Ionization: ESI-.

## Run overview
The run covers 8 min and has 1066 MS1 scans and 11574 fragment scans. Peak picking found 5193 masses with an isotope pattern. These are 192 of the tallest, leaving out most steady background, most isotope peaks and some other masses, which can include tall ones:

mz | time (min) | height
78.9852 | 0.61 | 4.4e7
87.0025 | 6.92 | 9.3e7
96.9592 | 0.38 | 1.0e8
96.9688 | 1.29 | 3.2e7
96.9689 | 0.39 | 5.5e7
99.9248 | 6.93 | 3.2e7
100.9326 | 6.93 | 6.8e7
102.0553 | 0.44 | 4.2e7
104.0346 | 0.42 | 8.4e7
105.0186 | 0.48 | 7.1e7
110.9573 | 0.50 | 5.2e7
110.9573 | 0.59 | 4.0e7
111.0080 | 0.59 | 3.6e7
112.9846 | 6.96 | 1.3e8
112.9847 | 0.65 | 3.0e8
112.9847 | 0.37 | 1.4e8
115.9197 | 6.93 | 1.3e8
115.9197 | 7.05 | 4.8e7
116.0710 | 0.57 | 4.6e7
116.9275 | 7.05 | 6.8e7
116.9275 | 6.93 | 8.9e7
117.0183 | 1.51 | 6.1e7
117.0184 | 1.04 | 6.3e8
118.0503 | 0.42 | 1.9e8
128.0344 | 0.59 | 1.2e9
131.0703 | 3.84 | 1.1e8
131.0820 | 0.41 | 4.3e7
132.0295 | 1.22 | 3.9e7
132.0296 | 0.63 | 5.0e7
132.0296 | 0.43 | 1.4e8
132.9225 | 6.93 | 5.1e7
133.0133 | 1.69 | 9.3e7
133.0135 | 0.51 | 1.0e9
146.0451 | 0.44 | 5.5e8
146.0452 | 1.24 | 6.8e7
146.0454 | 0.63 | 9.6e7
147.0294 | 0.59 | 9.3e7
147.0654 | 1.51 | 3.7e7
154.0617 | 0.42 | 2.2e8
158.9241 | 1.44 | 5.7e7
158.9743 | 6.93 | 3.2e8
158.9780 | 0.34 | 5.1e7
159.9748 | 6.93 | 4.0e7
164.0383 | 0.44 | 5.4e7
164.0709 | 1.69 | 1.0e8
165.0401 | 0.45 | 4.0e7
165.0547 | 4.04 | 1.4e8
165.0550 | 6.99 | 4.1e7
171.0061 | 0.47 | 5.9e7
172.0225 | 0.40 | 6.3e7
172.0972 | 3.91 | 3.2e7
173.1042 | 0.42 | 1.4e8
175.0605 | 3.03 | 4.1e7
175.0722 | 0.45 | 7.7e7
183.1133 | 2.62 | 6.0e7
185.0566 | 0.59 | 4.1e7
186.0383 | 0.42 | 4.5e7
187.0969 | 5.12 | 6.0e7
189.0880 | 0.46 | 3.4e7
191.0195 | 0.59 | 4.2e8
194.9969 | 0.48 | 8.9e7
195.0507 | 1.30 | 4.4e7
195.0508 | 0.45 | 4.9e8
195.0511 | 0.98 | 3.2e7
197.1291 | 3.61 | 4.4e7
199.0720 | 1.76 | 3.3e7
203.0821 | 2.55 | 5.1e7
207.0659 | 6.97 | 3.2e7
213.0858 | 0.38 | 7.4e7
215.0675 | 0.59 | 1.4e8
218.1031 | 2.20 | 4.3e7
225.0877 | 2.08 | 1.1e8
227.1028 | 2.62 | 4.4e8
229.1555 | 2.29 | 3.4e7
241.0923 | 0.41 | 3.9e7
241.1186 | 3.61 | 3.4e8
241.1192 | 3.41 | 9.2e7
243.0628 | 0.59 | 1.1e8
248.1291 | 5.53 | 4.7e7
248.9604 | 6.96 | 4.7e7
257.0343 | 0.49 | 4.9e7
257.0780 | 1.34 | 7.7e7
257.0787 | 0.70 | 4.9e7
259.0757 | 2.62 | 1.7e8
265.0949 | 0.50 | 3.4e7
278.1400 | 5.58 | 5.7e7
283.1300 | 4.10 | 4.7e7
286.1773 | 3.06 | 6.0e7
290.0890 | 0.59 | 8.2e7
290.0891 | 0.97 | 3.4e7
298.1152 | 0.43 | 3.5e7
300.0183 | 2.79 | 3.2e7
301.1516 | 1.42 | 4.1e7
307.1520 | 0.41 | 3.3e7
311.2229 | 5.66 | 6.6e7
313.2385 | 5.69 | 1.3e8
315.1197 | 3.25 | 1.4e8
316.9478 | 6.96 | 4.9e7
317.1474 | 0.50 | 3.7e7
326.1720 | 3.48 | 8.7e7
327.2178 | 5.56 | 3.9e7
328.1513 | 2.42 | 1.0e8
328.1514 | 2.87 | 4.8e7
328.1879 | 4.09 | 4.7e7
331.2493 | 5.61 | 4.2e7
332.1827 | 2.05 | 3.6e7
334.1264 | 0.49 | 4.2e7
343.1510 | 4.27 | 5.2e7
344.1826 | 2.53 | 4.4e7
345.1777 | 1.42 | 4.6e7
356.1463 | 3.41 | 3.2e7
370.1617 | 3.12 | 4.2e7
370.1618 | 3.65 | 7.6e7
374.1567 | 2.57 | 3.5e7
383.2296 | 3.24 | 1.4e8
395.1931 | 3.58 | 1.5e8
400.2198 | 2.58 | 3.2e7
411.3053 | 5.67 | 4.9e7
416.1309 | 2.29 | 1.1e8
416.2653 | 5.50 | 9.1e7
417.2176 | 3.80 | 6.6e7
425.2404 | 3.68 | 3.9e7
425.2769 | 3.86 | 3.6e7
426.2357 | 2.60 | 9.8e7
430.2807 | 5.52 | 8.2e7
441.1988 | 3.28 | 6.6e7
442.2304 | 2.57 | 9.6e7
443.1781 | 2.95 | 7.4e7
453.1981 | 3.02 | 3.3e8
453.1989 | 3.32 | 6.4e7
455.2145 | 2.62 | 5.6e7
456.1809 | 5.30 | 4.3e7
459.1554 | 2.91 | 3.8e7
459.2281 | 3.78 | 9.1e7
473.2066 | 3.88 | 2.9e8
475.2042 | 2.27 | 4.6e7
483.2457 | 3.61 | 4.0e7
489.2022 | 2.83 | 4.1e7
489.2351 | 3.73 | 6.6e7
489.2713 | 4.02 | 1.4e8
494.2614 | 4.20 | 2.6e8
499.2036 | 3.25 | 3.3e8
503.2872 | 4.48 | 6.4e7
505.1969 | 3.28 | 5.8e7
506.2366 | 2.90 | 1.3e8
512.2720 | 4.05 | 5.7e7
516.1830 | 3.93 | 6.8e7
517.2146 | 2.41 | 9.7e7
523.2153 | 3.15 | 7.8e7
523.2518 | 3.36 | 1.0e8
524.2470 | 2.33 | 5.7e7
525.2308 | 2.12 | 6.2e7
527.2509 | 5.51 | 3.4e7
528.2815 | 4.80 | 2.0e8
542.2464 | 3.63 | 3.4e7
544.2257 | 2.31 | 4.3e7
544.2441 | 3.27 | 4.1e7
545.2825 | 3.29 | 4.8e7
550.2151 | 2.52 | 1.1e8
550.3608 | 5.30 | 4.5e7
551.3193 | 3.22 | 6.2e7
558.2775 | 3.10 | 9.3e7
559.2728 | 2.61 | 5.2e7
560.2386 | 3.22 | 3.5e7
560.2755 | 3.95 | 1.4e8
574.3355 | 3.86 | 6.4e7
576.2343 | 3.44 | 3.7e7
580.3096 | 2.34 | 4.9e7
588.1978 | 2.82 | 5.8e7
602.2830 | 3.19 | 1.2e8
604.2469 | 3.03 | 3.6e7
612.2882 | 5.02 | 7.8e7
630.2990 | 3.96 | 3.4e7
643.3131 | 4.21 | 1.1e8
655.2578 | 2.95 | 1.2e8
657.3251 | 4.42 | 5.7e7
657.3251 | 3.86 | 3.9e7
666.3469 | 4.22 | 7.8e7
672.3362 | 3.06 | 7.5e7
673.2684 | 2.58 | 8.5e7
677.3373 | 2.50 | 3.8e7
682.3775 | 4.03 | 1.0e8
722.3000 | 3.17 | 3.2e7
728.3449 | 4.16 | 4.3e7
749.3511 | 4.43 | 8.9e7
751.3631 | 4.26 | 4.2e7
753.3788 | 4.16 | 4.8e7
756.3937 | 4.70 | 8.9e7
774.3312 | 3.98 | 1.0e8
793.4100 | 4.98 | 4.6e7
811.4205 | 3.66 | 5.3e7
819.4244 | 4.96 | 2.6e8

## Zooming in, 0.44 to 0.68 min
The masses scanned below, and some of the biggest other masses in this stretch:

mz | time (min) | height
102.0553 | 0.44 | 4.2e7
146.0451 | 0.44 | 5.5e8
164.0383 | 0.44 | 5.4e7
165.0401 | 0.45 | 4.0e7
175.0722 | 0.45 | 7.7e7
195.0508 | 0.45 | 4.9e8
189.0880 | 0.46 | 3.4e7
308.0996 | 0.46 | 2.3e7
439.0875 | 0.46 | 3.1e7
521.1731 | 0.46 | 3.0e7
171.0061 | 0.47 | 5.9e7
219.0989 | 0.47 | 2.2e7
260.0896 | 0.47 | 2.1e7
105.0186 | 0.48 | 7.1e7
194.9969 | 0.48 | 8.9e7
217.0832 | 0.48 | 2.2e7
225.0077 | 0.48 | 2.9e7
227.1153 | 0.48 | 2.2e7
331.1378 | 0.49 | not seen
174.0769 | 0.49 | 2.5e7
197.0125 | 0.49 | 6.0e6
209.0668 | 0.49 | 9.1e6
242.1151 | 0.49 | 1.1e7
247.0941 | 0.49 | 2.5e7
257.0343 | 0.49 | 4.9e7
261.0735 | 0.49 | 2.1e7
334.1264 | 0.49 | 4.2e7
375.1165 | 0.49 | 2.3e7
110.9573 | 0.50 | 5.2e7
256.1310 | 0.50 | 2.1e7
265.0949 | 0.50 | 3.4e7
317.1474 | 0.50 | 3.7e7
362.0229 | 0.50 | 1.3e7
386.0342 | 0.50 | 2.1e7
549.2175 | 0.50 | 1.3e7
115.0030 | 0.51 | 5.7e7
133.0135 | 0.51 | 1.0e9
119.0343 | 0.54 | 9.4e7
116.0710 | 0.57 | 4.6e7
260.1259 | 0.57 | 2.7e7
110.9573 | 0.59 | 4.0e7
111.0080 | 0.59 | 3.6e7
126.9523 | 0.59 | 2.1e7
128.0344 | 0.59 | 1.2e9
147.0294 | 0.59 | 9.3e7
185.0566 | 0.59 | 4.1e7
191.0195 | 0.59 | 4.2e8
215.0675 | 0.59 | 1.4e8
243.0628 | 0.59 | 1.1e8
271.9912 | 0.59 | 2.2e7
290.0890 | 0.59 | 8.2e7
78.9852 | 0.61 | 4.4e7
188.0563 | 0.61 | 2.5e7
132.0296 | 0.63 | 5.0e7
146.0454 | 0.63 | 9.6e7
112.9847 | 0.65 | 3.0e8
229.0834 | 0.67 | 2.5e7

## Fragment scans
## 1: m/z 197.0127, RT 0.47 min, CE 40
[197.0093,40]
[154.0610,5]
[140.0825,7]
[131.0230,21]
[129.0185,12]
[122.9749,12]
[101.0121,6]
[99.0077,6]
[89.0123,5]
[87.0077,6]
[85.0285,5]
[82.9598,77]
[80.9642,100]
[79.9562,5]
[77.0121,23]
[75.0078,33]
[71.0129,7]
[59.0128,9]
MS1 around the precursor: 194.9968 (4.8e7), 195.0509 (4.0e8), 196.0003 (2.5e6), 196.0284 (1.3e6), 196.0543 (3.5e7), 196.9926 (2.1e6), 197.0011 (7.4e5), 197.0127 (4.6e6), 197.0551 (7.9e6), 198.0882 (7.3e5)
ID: Ion formula probably C5H9O6S-. Another ion of the same compound would help confirm this. Estimated probability 0.76. The spectrum may be mixed.
Peaks: 197.0093 = C5H9O6S- (precursor); 129.0185 = C5H5O4-; 122.9749 = C2H3O4S-; 99.0077 = C4H3O3-; 87.0077 = C3H3O3-; 85.0285 = C4H5O2-; 80.9642 = HO3S-; 75.0078 = C2H3O3-; 71.0129 = C3H3O2-; 59.0128 = C2H3O2-

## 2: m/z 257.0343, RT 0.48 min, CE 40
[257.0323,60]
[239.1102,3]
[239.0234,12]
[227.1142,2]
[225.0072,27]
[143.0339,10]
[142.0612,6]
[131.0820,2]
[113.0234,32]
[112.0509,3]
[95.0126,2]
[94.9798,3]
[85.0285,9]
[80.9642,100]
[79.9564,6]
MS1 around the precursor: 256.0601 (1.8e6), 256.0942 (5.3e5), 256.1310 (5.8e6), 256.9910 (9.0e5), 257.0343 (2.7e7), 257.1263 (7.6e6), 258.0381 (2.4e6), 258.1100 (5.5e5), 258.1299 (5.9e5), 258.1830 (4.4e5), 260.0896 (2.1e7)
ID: Precursor loses H2O to 239.0234, CH4O to 225.0072. Ranked ion formulas (unconfirmed): C8H9N4O4S- 0.74; C7H13O8S- 0.10. The first would be C8H10N4O4S as [M-H]-. Assuming C8H9N4O4S-: fragment formulas: 239.0234 C8H7N4O3S-, 225.0072 C7H5N4O3S-, 142.0612 C5H8N3O2-, 113.0234 C5H5O3-, 85.0285 C4H5O2-, 80.9642 HO3S-. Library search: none.

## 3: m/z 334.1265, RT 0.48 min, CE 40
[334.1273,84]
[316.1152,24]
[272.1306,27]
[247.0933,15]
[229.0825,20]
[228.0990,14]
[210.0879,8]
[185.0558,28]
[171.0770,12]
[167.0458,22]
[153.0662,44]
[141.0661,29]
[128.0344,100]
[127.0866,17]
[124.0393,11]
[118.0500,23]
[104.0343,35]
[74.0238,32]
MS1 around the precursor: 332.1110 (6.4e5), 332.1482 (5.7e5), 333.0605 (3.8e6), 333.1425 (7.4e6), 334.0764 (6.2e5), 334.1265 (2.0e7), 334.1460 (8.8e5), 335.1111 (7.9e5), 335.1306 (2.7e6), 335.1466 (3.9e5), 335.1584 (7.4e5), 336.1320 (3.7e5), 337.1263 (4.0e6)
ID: Precursor loses H2O to 316.1152. By mass alone: 128.0344 C5H6NO3-, 118.0500 C4H8NO3-, 104.0343 C3H6NO3-, 74.0238 C2H4NO2-. Formula: undetermined. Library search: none.

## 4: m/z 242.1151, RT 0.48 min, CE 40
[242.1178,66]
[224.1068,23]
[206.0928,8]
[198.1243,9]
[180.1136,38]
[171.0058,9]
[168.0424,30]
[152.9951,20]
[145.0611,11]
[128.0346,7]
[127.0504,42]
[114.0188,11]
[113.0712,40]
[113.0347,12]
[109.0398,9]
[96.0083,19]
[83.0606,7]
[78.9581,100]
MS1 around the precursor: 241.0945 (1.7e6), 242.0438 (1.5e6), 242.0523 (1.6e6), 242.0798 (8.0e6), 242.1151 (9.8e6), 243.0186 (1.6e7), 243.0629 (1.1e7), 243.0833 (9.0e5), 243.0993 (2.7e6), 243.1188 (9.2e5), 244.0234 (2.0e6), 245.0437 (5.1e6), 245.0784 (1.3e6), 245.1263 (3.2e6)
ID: Precursor loses C5H7NO3 to 113.0712. By mass alone: 128.0346 C5H6NO3-, 114.0188 C4H4NO3-, 113.0712 C5H9N2O-, 96.0083 C4H2NO2-, 83.0606 C4H7N2-. Formula: undetermined. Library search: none. The spectrum may be mixed.

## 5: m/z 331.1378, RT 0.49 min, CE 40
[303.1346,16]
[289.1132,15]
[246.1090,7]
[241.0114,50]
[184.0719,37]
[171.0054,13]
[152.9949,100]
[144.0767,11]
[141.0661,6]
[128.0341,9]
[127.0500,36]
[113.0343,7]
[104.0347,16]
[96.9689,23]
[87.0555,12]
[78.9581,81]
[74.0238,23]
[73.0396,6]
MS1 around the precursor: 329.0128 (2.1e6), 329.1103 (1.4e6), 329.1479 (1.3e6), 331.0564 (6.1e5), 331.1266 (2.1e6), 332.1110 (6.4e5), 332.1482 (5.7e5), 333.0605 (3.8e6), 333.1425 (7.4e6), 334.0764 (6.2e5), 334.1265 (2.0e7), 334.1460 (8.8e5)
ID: By mass alone: 128.0341 C5H6NO3-, 104.0347 C3H6NO3-, 87.0555 C3H7N2O-, 74.0238 C2H4NO2-, 73.0396 C2H5N2O-. Formula: undetermined. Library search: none.

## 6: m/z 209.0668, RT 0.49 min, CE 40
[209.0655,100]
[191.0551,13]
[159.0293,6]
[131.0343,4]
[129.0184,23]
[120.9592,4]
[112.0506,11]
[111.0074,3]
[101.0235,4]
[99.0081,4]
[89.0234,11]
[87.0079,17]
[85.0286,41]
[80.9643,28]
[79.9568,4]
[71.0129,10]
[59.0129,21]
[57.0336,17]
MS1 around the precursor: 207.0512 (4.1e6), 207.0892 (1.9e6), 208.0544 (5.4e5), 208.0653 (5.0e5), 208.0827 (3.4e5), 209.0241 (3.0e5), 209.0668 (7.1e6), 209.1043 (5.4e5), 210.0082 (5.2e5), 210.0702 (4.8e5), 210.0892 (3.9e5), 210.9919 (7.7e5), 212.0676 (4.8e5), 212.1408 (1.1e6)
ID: Likely formula C7H14O7 ([M-H]-, ion C7H13O7-). Estimated probability 0.95.
Peaks: 209.0655 = C7H13O7- (precursor); 191.0551 = C7H11O6-; 159.0293 = C6H7O5-; 131.0343 = C5H7O4-; 129.0184 = C5H5O4-; 111.0074 = C5H3O3-; 101.0235 = C4H5O3-; 99.0081 = C4H3O3-; 89.0234 = C3H5O3-; 87.0079 = C3H3O3-; 85.0286 = C4H5O2-; 71.0129 = C3H3O2-; 59.0129 = C2H3O2-; 57.0336 = C3H5O-
Candidates for C7H14O7 [M-H]-, with the chance of each: 2,4,5,6-tetrahydroxy-3-methoxyhexanoic acid, COC(C(O)C(=O)O)C(O)C(O)CO (in silico), p=12%; COC(CO)C(O)C(O)C(O)C(=O)O (in silico), p=3%; none of these, p=85%

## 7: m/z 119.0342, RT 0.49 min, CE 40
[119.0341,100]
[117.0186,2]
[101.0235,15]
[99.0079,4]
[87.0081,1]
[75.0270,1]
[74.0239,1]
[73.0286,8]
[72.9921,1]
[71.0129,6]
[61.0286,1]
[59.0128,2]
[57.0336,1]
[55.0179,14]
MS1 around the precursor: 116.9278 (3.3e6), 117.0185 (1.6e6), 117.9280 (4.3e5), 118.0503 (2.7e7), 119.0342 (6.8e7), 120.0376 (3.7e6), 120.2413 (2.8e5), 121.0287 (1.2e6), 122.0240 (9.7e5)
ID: Composition C4H7O4-; not identified further. Estimated probability 0.92.
Peaks: 119.0341 = C4H7O4- (precursor); 101.0235 = C4H5O3-; 87.0081 = C3H3O3-; 73.0286 = C3H5O2-; 72.9921 = C2HO3-; 71.0129 = C3H3O2-; 61.0286 = C2H5O2-; 59.0128 = C2H3O2-; 57.0336 = C3H5O-; 55.0179 = C3H3O-

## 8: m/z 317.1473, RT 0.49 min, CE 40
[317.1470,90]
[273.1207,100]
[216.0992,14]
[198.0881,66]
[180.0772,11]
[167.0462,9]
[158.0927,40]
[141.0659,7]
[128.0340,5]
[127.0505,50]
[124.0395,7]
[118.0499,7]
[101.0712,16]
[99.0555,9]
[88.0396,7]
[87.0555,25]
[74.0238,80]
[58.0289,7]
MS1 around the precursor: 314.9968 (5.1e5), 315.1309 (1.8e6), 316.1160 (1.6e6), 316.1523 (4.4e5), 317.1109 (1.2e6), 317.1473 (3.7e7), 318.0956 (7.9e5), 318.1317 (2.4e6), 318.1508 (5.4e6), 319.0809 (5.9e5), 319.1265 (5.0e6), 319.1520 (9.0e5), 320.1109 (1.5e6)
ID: By mass alone: 128.0340 C5H6NO3-, 118.0499 C4H8NO3-, 101.0712 C4H9N2O-, 99.0555 C4H7N2O-, 88.0396 C3H6NO2-, 87.0555 C3H7N2O-, 74.0238 C2H4NO2-, 58.0289 C2H4NO-. Ranked ion formulas (unconfirmed): C10H26N2O7P- 0.14. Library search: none.

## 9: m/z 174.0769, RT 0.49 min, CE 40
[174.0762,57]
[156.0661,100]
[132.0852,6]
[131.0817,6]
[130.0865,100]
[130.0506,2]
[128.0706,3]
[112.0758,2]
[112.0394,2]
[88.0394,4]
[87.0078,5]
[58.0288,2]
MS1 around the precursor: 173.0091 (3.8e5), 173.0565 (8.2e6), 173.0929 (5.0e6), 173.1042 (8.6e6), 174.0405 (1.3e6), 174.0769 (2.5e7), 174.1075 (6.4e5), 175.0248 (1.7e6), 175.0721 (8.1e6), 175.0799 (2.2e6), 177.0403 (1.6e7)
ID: Composition C7H12NO4-; not identified further. Estimated probability 1.00.
Peaks: 174.0762 = C7H12NO4- (precursor); 156.0661 = C7H10NO3-; 130.0865 = C6H12NO2-; 87.0078 = C3H3O3-

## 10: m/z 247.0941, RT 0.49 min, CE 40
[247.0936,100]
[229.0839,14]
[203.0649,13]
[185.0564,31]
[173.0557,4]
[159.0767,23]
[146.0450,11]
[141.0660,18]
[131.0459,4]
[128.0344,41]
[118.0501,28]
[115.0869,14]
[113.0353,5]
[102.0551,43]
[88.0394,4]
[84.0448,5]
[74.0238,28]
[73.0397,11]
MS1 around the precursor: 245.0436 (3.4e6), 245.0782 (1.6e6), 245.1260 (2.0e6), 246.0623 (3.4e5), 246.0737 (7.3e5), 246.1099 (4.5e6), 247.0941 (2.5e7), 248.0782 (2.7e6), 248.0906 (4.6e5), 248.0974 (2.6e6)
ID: Composition C9H15N2O6-; not identified further. Estimated probability 1.00. Likely class: Carboxylic acids and derivatives.
Peaks: 247.0936 = C9H15N2O6- (precursor); 203.0649 = C7H11N2O5-; 185.0564 = C7H9N2O4-; 173.0557 = C6H9N2O4-; 159.0767 = C6H11N2O3-; 146.0450 = C5H8NO4-; 141.0660 = C6H9N2O2-; 131.0459 = C4H7N2O3-; 128.0344 = C5H6NO3-; 118.0501 = C4H8NO3-; 115.0869 = C5H11N2O-; 113.0353 = C4H5N2O2-; 102.0551 = C4H8NO2-; 88.0394 = C3H6NO2-; 84.0448 = C4H6NO-; 74.0238 = C2H4NO2-; 73.0397 = C2H5N2O-

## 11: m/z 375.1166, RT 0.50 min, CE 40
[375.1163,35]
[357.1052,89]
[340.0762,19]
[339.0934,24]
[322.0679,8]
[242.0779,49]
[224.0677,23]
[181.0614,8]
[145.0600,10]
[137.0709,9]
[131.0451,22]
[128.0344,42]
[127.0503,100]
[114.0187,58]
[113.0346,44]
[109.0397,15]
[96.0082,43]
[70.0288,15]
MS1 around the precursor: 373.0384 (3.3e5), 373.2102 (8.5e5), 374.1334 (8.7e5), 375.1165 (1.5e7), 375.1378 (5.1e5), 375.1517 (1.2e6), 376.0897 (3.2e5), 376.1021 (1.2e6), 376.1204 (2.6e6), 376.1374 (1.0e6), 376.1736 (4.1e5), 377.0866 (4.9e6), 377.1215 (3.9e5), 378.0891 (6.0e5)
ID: Likely Asp-Glu-Asn, NC(=O)CC(NC(=O)C(CCC(=O)O)NC(=O)C(N)CC(=O)O)C(=O)O or a close isomer (C13H20N4O9, [M-H]-). Estimated probability 0.71.
Peaks: 375.1163 = C13H19N4O9- (precursor); 340.0762 = C13H14N3O8-; 339.0934 = C13H15N4O7-; 322.0679 = C13H12N3O7-; 181.0614 = C8H9N2O3-; 145.0600 = C5H9N2O3-; 137.0709 = C7H9N2O-; 131.0451 = C4H7N2O3-; 128.0344 = C5H6NO3-; 127.0503 = C5H7N2O2-; 114.0187 = C4H4NO3-; 113.0346 = C4H5N2O2-; 109.0397 = C5H5N2O-; 96.0082 = C4H2NO2-; 70.0288 = C3H4NO-

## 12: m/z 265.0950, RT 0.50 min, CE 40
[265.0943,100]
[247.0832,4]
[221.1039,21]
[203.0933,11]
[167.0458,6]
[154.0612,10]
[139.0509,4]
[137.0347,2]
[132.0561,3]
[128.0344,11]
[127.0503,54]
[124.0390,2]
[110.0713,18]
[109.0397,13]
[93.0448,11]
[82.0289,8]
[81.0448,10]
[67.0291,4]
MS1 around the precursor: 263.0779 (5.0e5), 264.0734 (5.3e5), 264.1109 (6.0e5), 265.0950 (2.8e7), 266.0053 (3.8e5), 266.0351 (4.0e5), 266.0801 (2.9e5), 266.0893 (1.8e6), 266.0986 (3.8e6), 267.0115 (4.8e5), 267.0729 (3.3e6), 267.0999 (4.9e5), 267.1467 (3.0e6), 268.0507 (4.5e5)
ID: Likely O=C1CCC(C(=O)NC(Cc2cnc[nH]2)C(=O)O)N1 or a close isomer (C11H14N4O4, [M-H]-). Estimated probability 0.71. Likely class: Carboxylic acids and derivatives.
Peaks: 265.0943 = C11H13N4O4- (precursor); 247.0832 = C11H11N4O3-; 221.1039 = C10H13N4O2-; 203.0933 = C10H11N4O-; 167.0458 = C7H7N2O3-; 154.0612 = C6H8N3O2-; 139.0509 = C6H7N2O2-; 137.0347 = C6H5N2O2-; 132.0561 = C7H6N3-; 128.0344 = C5H6NO3-; 127.0503 = C5H7N2O2-; 110.0713 = C5H8N3-; 109.0397 = C5H5N2O-; 93.0448 = C5H5N2-; 82.0289 = C4H4NO-; 81.0448 = C4H5N2-; 67.0291 = C3H3N2-

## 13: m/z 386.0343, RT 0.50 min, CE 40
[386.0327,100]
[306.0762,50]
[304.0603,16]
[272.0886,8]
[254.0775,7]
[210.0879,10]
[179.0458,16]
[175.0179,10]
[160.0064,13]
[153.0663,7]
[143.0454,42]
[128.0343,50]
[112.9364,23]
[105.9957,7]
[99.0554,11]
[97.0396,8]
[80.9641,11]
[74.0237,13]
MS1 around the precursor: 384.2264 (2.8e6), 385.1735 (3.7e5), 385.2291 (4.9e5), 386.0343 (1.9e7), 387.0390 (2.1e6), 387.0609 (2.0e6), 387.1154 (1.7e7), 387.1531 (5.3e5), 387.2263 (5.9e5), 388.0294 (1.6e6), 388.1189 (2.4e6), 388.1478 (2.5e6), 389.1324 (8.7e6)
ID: Precursor loses SO3 to 306.0762. By mass alone: 128.0343 C5H6NO3-, 99.0554 C4H7N2O-, 97.0396 C4H5N2O-, 74.0237 C2H4NO2-. Ranked ion formulas (unconfirmed): C10H18N3O7P2S- 0.35; C9H17N5O6PS2- 0.08. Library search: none.

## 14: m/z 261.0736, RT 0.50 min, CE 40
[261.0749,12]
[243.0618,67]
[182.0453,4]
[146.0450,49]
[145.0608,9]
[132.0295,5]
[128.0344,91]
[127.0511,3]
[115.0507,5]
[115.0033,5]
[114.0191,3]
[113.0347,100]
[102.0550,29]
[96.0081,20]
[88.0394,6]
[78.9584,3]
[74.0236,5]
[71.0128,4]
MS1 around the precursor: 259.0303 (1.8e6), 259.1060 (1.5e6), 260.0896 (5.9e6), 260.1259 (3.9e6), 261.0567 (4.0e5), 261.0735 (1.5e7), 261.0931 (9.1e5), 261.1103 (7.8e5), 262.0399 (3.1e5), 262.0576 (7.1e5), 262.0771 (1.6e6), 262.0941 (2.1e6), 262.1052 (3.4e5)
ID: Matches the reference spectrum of Asp-Glu. Formula C9H14N2O7, ion [M-H]-, structure NC(CC(=O)O)C(=O)NC(CCC(=O)O)C(=O)O.
Peaks: 243.0618 = C9H11N2O6-; 182.0453 = C8H8NO4-; 146.0450 = C5H8NO4-; 128.0344 = C5H6NO3-; 114.0191 = C4H4NO3-; 113.0347 = C4H5N2O2-; 102.0550 = C4H8NO2-; 96.0081 = C4H2NO2-

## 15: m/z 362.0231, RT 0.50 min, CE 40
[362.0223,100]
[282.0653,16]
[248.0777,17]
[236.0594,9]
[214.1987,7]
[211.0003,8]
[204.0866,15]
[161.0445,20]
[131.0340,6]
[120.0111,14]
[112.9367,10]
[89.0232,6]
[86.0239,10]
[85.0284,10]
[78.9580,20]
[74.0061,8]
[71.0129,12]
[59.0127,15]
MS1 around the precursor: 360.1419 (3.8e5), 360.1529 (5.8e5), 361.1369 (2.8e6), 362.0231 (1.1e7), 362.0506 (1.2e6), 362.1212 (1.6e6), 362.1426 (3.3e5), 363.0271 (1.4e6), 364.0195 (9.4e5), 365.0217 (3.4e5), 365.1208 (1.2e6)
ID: Precursor loses SO3 to 282.0653. By mass alone: 89.0232 C3H5O3-, 86.0239 C3H4NO2-, 71.0129 C3H3O2-, 59.0127 C2H3O2-. Formula: undetermined. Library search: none.

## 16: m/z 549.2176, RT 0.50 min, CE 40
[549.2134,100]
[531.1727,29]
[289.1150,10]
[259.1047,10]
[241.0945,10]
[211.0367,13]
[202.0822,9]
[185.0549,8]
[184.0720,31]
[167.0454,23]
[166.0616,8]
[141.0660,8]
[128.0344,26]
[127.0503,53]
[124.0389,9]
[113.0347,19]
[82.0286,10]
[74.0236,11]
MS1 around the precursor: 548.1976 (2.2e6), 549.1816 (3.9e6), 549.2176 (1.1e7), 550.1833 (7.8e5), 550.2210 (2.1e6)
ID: Likely gamma-Glutamylglutamine, NC(=O)CCC(NC(=O)CCC(N)C(=O)O)C(=O)O or a close isomer (C10H17N3O6, [2M-H]-). Another ion of the same compound would help confirm this. Estimated probability 0.79.
Peaks: 549.2134 = C20H33N6O12- (precursor); 202.0822 = C7H12N3O4-; 185.0549 = C7H9N2O4-; 184.0720 = C7H10N3O3-; 167.0454 = C7H7N2O3-; 166.0616 = C7H8N3O2-; 141.0660 = C6H9N2O2-; 128.0344 = C5H6NO3-; 127.0503 = C5H7N2O2-; 124.0389 = C6H6NO2-; 113.0347 = C4H5N2O2-; 82.0286 = C4H4NO-; 74.0236 = C2H4NO2-

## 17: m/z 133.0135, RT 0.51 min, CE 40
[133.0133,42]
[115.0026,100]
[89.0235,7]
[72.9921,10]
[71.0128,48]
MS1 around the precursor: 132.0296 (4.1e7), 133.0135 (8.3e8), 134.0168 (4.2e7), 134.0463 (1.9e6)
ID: Composition C4H5O5-; not identified further. Estimated probability 0.92.
Peaks: 133.0133 = C4H5O5- (precursor); 115.0026 = C4H3O4-; 89.0235 = C3H5O3-; 72.9921 = C2HO3-; 71.0128 = C3H3O2-

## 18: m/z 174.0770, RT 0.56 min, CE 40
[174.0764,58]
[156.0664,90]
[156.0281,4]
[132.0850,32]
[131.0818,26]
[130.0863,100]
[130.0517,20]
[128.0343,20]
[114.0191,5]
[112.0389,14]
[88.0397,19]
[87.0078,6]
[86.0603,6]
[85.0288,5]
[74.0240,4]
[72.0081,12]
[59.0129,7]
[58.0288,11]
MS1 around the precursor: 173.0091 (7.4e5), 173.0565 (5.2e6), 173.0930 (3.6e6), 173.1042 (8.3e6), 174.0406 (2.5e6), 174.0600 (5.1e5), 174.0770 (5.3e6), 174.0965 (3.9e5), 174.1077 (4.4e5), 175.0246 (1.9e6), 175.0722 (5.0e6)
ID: Composition C7H12NO4-; not identified further. Estimated probability 1.00.
Peaks: 174.0764 = C7H12NO4- (precursor); 156.0664 = C7H10NO3-; 130.0863 = C6H12NO2-; 128.0343 = C5H6NO3-; 114.0191 = C4H4NO3-; 112.0389 = C5H6NO2-; 88.0397 = C3H6NO2-; 87.0078 = C3H3O3-; 86.0603 = C4H8NO-; 85.0288 = C4H5O2-; 72.0081 = C2H2NO2-; 59.0129 = C2H3O2-; 58.0288 = C2H4NO-

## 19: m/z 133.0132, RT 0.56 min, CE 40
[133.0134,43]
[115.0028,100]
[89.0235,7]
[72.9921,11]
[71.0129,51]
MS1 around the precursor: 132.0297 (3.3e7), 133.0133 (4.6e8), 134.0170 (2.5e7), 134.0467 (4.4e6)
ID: Malic acid, C4H6O5, [M-H]-, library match (level 2). SMILES O=C(O)CC(O)C(=O)O.
Peaks: 133.0134 = C4H5O5- (precursor); 115.0028 = C4H3O4-; 89.0235 = C3H5O3-; 72.9921 = C2HO3-; 71.0129 = C3H3O2-

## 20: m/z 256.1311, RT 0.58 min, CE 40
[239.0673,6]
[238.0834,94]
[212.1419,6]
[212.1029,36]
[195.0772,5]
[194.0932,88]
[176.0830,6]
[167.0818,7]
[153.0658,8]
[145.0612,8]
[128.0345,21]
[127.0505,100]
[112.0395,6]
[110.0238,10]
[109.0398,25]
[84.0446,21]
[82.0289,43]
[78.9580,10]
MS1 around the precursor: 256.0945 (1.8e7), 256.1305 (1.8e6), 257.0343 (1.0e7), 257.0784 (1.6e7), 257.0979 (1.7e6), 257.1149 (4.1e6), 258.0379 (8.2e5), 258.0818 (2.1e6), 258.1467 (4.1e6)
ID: [M-H]- of C11H19N3O4; a weak lead is PyroGlu-Lys, NCCCCC(NC(=O)C1CCC(=O)N1)C(=O)O or something close to it. A better scan would help confirm this. Estimated probability 0.63. The spectrum may be mixed.
Peaks: 212.1029 = C9H14N3O3-; 195.0772 = C9H11N2O3-; 167.0818 = C8H11N2O2-; 153.0658 = C7H9N2O2-; 145.0612 = C5H9N2O3-; 128.0345 = C5H6NO3-; 127.0505 = C5H7N2O2-; 112.0395 = C5H6NO2-; 110.0238 = C5H4NO2-; 109.0398 = C5H5N2O-; 84.0446 = C4H6NO-; 82.0289 = C4H4NO-

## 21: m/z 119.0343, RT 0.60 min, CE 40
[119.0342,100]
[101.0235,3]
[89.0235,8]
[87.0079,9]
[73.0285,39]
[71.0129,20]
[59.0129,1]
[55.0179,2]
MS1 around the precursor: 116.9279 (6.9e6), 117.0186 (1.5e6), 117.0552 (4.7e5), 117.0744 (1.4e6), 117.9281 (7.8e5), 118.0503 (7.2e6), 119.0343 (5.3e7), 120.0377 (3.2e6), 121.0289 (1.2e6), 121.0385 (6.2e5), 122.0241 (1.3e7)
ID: Composition C4H7O4-; not identified further. Estimated probability 0.92.
Peaks: 119.0342 = C4H7O4- (precursor); 101.0235 = C4H5O3-; 89.0235 = C3H5O3-; 87.0079 = C3H3O3-; 73.0285 = C3H5O2-; 71.0129 = C3H3O2-; 55.0179 = C3H3O-

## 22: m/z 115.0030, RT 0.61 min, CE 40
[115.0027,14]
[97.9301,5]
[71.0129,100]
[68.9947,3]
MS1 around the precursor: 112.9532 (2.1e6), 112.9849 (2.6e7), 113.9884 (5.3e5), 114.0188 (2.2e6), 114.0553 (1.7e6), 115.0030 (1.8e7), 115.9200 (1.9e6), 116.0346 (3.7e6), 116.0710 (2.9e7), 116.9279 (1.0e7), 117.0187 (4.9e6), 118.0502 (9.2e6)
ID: Appears at about the same time as scan 19, whose fragments include this mass, so it may be a piece broken off in the ion source. Going by this scan only: Composition C4H3O4-; not identified further. Estimated probability 1.00.
Peaks: 115.0027 = C4H3O4- (precursor); 71.0129 = C3H3O2-

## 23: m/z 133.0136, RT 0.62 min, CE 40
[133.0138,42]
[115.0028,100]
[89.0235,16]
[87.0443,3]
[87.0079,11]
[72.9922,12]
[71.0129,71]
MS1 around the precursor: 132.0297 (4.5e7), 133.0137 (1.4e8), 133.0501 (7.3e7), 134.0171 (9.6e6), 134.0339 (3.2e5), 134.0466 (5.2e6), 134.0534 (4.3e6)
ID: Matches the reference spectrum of Malic acid. Formula C4H6O5, ion [M-H]-, structure C(=O)(O)C(O)CC(=O)O.
Peaks: 133.0138 = C4H5O5- (precursor); 115.0028 = C4H3O4-; 89.0235 = C3H5O3-; 87.0079 = C3H3O3-; 72.9922 = C2HO3-; 71.0129 = C3H3O2-

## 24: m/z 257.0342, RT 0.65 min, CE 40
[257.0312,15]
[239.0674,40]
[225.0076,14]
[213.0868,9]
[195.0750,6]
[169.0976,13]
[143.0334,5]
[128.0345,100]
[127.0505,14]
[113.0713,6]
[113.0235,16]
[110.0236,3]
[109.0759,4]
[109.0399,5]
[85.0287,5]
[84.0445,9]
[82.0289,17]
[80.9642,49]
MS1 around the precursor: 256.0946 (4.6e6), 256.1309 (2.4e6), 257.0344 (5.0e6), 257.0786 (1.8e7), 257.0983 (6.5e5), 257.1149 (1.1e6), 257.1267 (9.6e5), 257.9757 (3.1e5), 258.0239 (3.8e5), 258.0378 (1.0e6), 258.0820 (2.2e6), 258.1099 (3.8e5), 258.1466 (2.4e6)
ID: By mass alone: 128.0345 C5H6NO3-, 113.0713 C5H9N2O-, 113.0235 C5H5O3-, 84.0445 C4H6NO-, 82.0289 C4H4NO-. Formula: undetermined. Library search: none. The spectrum may be mixed.

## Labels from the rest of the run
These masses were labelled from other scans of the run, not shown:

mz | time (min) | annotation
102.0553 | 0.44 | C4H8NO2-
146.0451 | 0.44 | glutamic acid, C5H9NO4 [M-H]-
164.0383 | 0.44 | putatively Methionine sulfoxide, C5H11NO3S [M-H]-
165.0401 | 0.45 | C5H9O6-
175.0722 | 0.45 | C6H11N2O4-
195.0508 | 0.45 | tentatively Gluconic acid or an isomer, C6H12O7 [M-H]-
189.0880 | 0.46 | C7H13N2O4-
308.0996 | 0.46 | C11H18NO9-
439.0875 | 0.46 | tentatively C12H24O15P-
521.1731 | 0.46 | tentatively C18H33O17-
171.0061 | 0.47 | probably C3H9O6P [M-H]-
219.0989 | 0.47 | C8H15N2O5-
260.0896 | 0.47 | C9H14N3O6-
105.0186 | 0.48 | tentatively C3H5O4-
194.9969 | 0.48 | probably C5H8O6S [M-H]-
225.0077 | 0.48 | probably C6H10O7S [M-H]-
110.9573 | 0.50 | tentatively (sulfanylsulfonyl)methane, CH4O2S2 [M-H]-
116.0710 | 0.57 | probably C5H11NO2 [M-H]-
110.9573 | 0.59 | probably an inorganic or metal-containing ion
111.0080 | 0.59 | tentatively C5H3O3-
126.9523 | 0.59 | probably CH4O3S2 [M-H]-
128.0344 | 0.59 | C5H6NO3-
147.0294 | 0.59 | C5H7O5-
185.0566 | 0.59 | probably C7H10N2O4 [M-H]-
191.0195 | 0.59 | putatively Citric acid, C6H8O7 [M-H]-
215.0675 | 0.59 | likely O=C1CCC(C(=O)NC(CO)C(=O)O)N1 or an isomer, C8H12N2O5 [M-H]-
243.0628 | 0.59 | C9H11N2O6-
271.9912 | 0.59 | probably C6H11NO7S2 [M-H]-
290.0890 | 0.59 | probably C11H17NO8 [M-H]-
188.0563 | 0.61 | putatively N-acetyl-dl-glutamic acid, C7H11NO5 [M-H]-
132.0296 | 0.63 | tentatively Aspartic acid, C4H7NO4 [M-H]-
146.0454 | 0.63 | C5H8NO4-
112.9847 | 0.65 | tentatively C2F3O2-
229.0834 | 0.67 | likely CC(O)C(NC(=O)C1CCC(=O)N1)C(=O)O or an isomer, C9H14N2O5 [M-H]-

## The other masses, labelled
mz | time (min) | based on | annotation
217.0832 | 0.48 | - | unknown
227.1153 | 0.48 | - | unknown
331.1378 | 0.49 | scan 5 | unknown
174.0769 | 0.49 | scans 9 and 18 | C7H12NO4-
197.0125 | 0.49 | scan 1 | tentatively C5H9O6S- (the spectrum may be mixed)
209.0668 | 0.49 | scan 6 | probably C7H14O7 [M-H]-
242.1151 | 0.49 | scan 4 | unknown
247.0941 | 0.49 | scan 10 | C9H15N2O6-
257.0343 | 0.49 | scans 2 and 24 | unknown
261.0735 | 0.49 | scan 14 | putatively Asp-Glu, C9H14N2O7 [M-H]-
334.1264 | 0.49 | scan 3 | unknown
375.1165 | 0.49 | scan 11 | likely Asp-Glu-Asn or an isomer, C13H20N4O9 [M-H]-
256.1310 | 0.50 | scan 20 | tentatively PyroGlu-Lys or an isomer, C11H19N3O4 [M-H]- (the spectrum may be mixed)
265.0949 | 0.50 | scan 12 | likely O=C1CCC(C(=O)NC(Cc2cnc[nH]2)C(=O)O)N1 or an isomer, C11H14N4O4 [M-H]-
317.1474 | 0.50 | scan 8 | unknown
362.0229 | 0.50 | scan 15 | unknown
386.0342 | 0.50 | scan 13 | unknown
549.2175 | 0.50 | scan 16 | likely gamma-Glutamylglutamine or an isomer, C10H17N3O6 [2M-H]-
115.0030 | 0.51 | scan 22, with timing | C4H3O4-, probably an in-source fragment of the molecule that gives 133.0135 (putatively Malic acid)
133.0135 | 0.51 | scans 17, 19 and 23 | putatively Malic acid, C4H6O5 [M-H]-
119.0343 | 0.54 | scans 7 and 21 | C4H7O4-
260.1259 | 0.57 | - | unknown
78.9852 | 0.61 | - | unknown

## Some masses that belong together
- At 0.51 min, 2 masses probably come from one molecule, putatively Malic acid (C4H6O5): 133.0135 [M-H]- and 115.0030 fragment.